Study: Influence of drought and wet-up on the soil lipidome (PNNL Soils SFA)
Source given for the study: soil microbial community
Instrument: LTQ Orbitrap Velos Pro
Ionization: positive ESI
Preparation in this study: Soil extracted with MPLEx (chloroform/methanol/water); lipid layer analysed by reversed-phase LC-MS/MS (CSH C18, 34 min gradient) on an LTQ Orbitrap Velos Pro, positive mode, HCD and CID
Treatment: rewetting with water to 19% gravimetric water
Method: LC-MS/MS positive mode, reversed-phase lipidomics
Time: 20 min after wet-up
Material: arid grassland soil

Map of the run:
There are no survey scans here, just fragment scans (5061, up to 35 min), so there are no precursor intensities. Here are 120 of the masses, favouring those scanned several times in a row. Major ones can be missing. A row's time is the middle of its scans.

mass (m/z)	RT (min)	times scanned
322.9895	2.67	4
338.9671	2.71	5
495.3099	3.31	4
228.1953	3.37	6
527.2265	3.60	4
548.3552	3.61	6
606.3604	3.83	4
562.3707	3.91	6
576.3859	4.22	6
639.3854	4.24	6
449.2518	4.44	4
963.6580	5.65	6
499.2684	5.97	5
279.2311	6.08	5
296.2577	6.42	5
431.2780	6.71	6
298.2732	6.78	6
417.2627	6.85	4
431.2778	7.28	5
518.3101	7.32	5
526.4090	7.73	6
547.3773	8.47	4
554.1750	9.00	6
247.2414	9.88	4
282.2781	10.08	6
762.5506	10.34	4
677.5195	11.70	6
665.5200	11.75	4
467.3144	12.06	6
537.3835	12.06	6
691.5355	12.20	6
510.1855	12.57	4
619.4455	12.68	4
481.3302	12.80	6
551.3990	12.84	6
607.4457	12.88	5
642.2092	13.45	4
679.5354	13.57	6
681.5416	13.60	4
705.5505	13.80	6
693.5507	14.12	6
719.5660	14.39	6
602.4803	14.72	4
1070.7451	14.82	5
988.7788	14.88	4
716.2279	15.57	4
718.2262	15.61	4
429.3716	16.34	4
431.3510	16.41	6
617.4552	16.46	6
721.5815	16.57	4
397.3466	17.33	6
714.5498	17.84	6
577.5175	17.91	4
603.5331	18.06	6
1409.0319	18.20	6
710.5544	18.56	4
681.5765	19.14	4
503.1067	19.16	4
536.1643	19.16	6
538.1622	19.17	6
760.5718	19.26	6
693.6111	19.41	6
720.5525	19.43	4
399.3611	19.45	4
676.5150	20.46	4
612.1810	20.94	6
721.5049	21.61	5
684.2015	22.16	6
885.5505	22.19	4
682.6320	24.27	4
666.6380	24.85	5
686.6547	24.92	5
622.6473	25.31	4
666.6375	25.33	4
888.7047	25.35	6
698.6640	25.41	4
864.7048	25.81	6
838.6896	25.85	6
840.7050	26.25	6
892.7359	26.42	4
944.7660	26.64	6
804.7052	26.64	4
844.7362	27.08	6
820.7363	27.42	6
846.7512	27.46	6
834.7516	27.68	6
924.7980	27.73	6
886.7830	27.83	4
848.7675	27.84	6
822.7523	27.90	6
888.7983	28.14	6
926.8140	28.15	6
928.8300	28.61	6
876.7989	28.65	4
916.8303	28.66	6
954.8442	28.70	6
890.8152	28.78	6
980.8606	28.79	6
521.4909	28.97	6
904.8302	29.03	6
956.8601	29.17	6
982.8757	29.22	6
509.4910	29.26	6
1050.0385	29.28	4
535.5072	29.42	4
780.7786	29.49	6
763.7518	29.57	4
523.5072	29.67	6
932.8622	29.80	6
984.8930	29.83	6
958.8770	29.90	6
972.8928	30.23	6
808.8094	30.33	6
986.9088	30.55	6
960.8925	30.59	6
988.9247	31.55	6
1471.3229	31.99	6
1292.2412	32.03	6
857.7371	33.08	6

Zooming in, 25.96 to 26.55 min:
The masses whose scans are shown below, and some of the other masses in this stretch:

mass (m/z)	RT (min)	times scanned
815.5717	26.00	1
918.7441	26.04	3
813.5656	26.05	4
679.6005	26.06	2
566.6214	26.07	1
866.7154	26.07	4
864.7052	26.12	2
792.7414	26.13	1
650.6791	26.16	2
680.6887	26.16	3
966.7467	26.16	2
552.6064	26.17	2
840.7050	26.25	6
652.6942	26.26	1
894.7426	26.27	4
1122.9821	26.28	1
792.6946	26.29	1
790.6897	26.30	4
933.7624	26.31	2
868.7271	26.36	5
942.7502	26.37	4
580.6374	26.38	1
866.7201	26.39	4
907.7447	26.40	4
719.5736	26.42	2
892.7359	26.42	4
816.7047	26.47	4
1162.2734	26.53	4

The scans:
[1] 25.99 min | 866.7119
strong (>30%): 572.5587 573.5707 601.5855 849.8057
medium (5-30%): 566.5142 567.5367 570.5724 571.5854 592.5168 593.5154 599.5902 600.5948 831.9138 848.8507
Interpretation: Composition C55H94NO6+; not identified further. The selected precursor is its M+2 isotope peak.

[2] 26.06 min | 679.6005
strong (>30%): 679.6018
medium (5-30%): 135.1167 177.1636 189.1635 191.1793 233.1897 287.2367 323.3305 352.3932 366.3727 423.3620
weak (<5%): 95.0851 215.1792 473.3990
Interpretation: Tentatively CCCCCCCCCCCCCCCC(=O)OC1CCC2(C)C(CCC3(C)C2C(=O)C=C2C4C(C)C(C)CCC4(C)CCC23C)C1(C)C or a related isomer (C46H78O3, [M+H]+). Estimated probability 0.51.
Annotated peaks: m/z 95.0851 C7H11+; m/z 135.1167 C10H15+; m/z 177.1636 C13H21+; m/z 189.1635 C14H21+; m/z 191.1793 C14H23+; m/z 215.1792 C16H23+; m/z 233.1897 C16H25O+; m/z 287.2367 C20H31O+; m/z 323.3305 C22H43O+; m/z 423.3620 C30H47O+; m/z 473.3990 C31H53O3+; m/z 679.6018 C46H79O3+ precursor

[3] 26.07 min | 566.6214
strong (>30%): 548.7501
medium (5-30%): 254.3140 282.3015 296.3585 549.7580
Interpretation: Reads as inorganic or metal-containing ion. Estimated probability 0.80.

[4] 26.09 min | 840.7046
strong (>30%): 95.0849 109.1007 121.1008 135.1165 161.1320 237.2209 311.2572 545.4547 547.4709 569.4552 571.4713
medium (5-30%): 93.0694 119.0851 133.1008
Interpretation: Lipid: TG 50:6 (C53H90O6, [M+NH4]+).
Annotated peaks: m/z 93.0694 C7H9+; m/z 95.0849 C7H11+; m/z 109.1007 C8H13+; m/z 119.0851 C9H11+; m/z 121.1008 C9H13+; m/z 133.1008 C10H13+; m/z 135.1165 C10H15+; m/z 161.1320 C12H17+; m/z 237.2209 C16H29O+; m/z 311.2572 C19H35O3+; m/z 545.4547 C35H61O4+; m/z 547.4709 C35H63O4+; m/z 569.4552 C37H61O4+; m/z 571.4713 C37H63O4+

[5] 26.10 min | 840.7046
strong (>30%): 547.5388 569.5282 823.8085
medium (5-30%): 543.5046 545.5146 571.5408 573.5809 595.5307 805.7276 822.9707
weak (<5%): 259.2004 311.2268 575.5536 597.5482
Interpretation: Best ion formula, uncertain: C53H94NO6+. Much of the strong signal is not assigned to this ion.

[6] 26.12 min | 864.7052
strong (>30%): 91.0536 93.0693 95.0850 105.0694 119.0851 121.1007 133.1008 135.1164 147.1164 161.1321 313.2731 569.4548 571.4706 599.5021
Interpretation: [M+NH4]+ of TG 52:8, C55H90O6 (rule-based lipid annotation).
Annotated peaks: m/z 91.0536 C7H7+; m/z 93.0693 C7H9+; m/z 95.0850 C7H11+; m/z 105.0694 C8H9+; m/z 119.0851 C9H11+; m/z 121.1007 C9H13+; m/z 133.1008 C10H13+; m/z 135.1164 C10H15+; m/z 147.1164 C11H15+; m/z 161.1321 C12H17+; m/z 313.2731 C19H37O3+; m/z 569.4548 C37H61O4+; m/z 571.4706 C37H63O4+; m/z 599.5021 C39H67O4+

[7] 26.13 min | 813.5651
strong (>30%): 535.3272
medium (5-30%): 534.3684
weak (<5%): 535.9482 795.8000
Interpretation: Best ion formula, uncertain: C53H73N4O3+. A better scan would help confirm this.

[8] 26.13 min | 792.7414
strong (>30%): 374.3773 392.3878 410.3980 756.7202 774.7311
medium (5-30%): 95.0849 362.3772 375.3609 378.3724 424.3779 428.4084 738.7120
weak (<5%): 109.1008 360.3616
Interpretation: Tentatively the lipid Cer 50:2;O4 (C50H97NO5, [M+H]+). Estimated probability 0.69.
Annotated peaks: m/z 95.0849 C7H11+; m/z 109.1008 C8H13+; m/z 360.3616 C25H46N+; m/z 362.3772 C25H48N+; m/z 374.3773 C26H48N+; m/z 375.3609 C26H47O+; m/z 378.3724 C25H48NO+; m/z 392.3878 C26H50NO+; m/z 410.3980 C26H52NO2+; m/z 424.3779 C26H50NO3+; m/z 428.4084 C26H54NO3+; m/z 738.7120 C50H92NO2+ loss of 3 H2O; m/z 756.7202 C50H94NO3+ loss of 2 H2O; m/z 774.7311 C50H96NO4+ loss of H2O

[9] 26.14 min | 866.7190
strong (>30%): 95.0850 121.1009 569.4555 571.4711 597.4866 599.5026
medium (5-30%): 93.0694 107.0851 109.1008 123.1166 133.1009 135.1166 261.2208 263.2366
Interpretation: Level 3: TG 52:7 | C55H92O6 | [M+NH4]+.
Annotated peaks: m/z 93.0694 C7H9+; m/z 95.0850 C7H11+; m/z 107.0851 C8H11+; m/z 109.1008 C8H13+; m/z 121.1009 C9H13+; m/z 123.1166 C9H15+; m/z 133.1009 C10H13+; m/z 135.1166 C10H15+; m/z 261.2208 C18H29O+; m/z 263.2366 C18H31O+; m/z 569.4555 C37H61O4+; m/z 571.4711 C37H63O4+; m/z 597.4866 C39H65O4+; m/z 599.5026 C39H67O4+

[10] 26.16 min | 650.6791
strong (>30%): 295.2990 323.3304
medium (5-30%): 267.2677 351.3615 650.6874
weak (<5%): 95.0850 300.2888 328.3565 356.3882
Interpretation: Best ion formula, uncertain: C43H88NO2+. Estimated probability 0.68.
Annotated peaks: m/z 267.2677 C18H35O+; m/z 295.2990 C20H39O+; m/z 323.3304 C22H43O+; m/z 351.3615 C24H47O+

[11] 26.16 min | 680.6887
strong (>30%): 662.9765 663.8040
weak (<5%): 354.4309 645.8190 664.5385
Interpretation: Reads as inorganic or metal-containing ion. Estimated probability 0.65.

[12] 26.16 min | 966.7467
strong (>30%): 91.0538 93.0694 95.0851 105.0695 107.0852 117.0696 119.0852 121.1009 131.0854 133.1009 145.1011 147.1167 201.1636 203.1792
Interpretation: Ion C63H100NO6+, likely [M+NH4]+ of C63H96O6; structure open. Estimated probability 0.98. Likely class: Glycerolipids.
Annotated peaks: m/z 91.0538 C7H7+; m/z 93.0694 C7H9+; m/z 95.0851 C7H11+; m/z 105.0695 C8H9+; m/z 107.0852 C8H11+; m/z 117.0696 C9H9+; m/z 119.0852 C9H11+; m/z 121.1009 C9H13+; m/z 131.0854 C10H11+; m/z 133.1009 C10H13+; m/z 145.1011 C11H13+; m/z 147.1167 C11H15+; m/z 201.1636 C15H21+; m/z 203.1792 C15H23+

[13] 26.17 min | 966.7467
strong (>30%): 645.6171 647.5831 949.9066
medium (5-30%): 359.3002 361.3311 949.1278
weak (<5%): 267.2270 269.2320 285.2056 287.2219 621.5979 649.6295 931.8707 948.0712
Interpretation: Best ion formula, uncertain: C63H100NO6+. A better scan would help confirm this. Estimated probability 0.72.
Annotated peaks: m/z 361.3311 C21H45O4+; m/z 621.5979 C44H77O+; m/z 645.6171 C43H81O3+; m/z 647.5831 C41H77NO4+•

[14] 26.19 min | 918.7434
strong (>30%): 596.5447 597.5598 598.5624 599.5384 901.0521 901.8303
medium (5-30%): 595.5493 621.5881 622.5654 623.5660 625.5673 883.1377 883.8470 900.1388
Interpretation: Best ion formula, uncertain: C59H98NO6+. The selected precursor is its M+2 isotope peak.

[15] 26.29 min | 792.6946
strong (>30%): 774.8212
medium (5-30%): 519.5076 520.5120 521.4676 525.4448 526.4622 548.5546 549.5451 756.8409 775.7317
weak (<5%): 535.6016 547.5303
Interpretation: Best ion formula, uncertain: C49H92NO6+. The selected precursor is its M+2 isotope peak.

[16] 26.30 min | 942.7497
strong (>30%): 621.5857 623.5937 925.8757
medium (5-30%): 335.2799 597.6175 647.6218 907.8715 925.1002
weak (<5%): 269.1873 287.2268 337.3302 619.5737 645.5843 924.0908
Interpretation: Composition C61H100NO6+; not identified further. A better scan would help confirm this.

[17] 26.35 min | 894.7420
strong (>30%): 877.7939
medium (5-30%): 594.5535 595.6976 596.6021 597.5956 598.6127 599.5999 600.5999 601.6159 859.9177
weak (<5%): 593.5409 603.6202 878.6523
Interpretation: Best ion formula, uncertain: C57H98NO6+. The selected precursor is its M+2 isotope peak.

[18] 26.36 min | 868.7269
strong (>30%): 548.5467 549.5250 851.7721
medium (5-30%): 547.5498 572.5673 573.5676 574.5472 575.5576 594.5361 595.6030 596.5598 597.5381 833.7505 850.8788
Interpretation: Best ion formula, uncertain: C55H96NO6+. The selected precursor is its M+2 isotope peak.

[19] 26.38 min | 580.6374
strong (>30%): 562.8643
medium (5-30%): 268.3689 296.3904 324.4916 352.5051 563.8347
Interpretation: Best ion formula, uncertain: C39H82NO+.

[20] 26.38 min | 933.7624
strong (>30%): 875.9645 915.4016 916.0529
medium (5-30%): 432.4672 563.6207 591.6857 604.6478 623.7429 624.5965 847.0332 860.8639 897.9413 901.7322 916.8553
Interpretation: Best ion formula, uncertain: C59H101N2O6+. Another ion of the same compound would help confirm this.

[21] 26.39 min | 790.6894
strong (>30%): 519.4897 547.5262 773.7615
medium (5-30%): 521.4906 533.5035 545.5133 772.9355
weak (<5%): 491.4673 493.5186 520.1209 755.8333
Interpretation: Composition C49H92NO6+; not identified further. A better scan would help confirm this.

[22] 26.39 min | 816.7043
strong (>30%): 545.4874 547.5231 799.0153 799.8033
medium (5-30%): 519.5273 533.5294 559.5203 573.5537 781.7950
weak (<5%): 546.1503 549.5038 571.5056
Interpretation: Best ion formula, uncertain: C51H94NO6+. Much of the strong signal is not assigned to this ion.

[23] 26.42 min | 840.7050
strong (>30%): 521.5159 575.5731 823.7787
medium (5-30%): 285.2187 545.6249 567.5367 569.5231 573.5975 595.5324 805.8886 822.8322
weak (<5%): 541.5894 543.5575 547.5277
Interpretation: Best ion formula, uncertain: C53H94NO6+. Estimated probability 0.80. Likely class: Glycerolipids.
Annotated peaks: m/z 573.5975 C40H77O+; m/z 575.5731 C39H75O2+; m/z 595.5324 C40H69NO2+•

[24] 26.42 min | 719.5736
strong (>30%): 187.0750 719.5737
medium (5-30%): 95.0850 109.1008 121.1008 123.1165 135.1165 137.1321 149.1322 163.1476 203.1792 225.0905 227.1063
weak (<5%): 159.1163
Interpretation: Ion C51H75O2+, likely [M+H]+ of C51H74O2; structure open. Estimated probability 0.75. Likely class: Prenol lipids.
Annotated peaks: m/z 95.0850 C7H11+; m/z 109.1008 C8H13+; m/z 121.1008 C9H13+; m/z 123.1165 C9H15+; m/z 135.1165 C10H15+; m/z 137.1321 C10H17+; m/z 149.1322 C11H17+; m/z 159.1163 C12H15+; m/z 163.1476 C12H19+; m/z 187.0750 C12H11O2+; m/z 203.1792 C15H23+; m/z 225.0905 C15H13O2+; m/z 227.1063 C15H15O2+; m/z 719.5737 C51H75O2+ precursor
Chance of each structure for C51H74O2 [M+H]+: CC(C)=CCCC(C)=CCCC(C)=CCCC(C)=CCCC(C)=CCCC(C)=CCCC(C)=CCCC(C)CCC1=C(C)C(=O)c2ccccc2C1=O (29%); other (71%)

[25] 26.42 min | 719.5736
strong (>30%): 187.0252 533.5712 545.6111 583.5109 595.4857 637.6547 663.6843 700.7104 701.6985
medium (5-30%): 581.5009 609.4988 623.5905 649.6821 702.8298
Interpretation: Composition C51H75O2+; not identified further. A better scan would help confirm this. Much of the strong signal is not assigned to this ion.

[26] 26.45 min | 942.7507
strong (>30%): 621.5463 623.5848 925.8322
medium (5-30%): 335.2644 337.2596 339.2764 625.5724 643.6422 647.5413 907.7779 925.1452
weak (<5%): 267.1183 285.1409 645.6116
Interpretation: Best ion formula, uncertain: C61H100NO6+. Estimated probability 0.74. Likely class: Glycerolipids.
Annotated peaks: m/z 625.5724 C39H77O5+; m/z 647.5413 C47H69N+•

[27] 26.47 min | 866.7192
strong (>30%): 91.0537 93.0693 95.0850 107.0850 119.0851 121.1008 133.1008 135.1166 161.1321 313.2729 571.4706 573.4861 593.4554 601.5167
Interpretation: Lipid: TG 52:7 (C55H92O6, [M+NH4]+).
Annotated peaks: m/z 91.0537 C7H7+; m/z 93.0693 C7H9+; m/z 95.0850 C7H11+; m/z 107.0850 C8H11+; m/z 119.0851 C9H11+; m/z 121.1008 C9H13+; m/z 133.1008 C10H13+; m/z 135.1166 C10H15+; m/z 161.1321 C12H17+; m/z 313.2729 C19H37O3+; m/z 571.4706 C37H63O4+; m/z 573.4861 C37H65O4+; m/z 593.4554 C39H61O4+; m/z 601.5167 C39H69O4+

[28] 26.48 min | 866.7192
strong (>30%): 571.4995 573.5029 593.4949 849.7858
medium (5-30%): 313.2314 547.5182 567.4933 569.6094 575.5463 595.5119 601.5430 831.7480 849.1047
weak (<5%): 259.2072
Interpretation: Best ion formula, uncertain: C55H96NO6+.

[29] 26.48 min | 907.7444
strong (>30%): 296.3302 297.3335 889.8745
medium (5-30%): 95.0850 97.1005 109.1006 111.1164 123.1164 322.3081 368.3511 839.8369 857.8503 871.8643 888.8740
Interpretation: Best ion formula, uncertain: C57H99N2O6+. Another ion of the same compound would help confirm this. Much of the strong signal is not assigned to this ion.

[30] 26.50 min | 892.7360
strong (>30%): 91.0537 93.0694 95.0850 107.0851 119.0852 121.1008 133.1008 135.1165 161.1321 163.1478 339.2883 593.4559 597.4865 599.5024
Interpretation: [M+NH4]+ of TG 54:8, C57H94O6 (rule-based lipid annotation).
Annotated peaks: m/z 91.0537 C7H7+; m/z 93.0694 C7H9+; m/z 95.0850 C7H11+; m/z 107.0851 C8H11+; m/z 119.0852 C9H11+; m/z 121.1008 C9H13+; m/z 133.1008 C10H13+; m/z 135.1165 C10H15+; m/z 161.1321 C12H17+; m/z 163.1478 C12H19+; m/z 339.2883 C21H39O3+; m/z 593.4559 C39H61O4+; m/z 597.4865 C39H65O4+; m/z 599.5024 C39H67O4+

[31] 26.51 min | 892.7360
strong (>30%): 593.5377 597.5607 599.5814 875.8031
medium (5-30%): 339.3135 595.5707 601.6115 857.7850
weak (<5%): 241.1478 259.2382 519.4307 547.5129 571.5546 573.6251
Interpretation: Best ion formula, uncertain: C57H98NO6+. Estimated probability 0.79.
Annotated peaks: m/z 597.5607 C41H73O2+

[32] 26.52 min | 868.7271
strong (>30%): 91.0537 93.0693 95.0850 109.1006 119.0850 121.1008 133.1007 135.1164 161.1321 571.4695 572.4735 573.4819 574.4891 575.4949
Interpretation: Best ion formula, uncertain: C55H96NO6+.

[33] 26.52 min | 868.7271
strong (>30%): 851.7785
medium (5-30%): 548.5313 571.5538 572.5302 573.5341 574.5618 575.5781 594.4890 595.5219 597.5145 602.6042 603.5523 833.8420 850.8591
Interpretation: Best ion formula, uncertain: C55H96NO6+. The selected precursor is its M+2 isotope peak.

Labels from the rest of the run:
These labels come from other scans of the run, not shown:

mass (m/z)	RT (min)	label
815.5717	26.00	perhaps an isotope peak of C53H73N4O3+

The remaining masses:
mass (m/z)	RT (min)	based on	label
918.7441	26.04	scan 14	perhaps an isotope peak of C59H98NO6+
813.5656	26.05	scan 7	tentatively C53H73N4O3+
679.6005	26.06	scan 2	tentatively CCCCCCCCCCCCCCCC(=O)OC1CCC2(C)C(CCC3(C)C2C(=O)C=C2C4C(C)C(C)CCC4(C)CCC23C)C1(C)C or an isomer, C46H78O3 [M+H]+
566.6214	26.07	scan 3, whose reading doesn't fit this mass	not assigned
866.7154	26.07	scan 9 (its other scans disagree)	TG 52:7, C55H92O6 [M+NH4]+
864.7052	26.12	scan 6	TG 52:8, C55H90O6 [M+NH4]+
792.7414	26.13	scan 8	tentatively Cer 50:2;O4, C50H97NO5 [M+H]+
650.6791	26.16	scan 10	tentatively C43H88NO2+
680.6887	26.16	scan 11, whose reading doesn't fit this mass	not assigned
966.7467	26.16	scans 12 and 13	probably C63H96O6 [M+NH4]+
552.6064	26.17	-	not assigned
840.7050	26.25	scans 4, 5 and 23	TG 50:6, C53H90O6 [M+NH4]+
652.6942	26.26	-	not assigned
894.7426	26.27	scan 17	perhaps an isotope peak of C57H98NO6+
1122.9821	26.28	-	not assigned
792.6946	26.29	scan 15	perhaps an isotope peak of C49H92NO6+
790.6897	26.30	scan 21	probably C49H92NO6+
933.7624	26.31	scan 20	tentatively C59H101N2O6+
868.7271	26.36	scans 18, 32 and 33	perhaps an isotope peak of C55H96NO6+
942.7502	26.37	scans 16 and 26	probably C61H100NO6+
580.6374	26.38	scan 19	tentatively C39H82NO+
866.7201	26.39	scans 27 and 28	TG 52:7, C55H92O6 [M+NH4]+
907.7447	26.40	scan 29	tentatively C57H99N2O6+ (the spectrum may be mixed)
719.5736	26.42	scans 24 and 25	probably C51H74O2 [M+H]+
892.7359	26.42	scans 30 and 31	TG 54:8, C57H94O6 [M+NH4]+
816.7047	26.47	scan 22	tentatively C51H94NO6+ (the spectrum may be mixed)
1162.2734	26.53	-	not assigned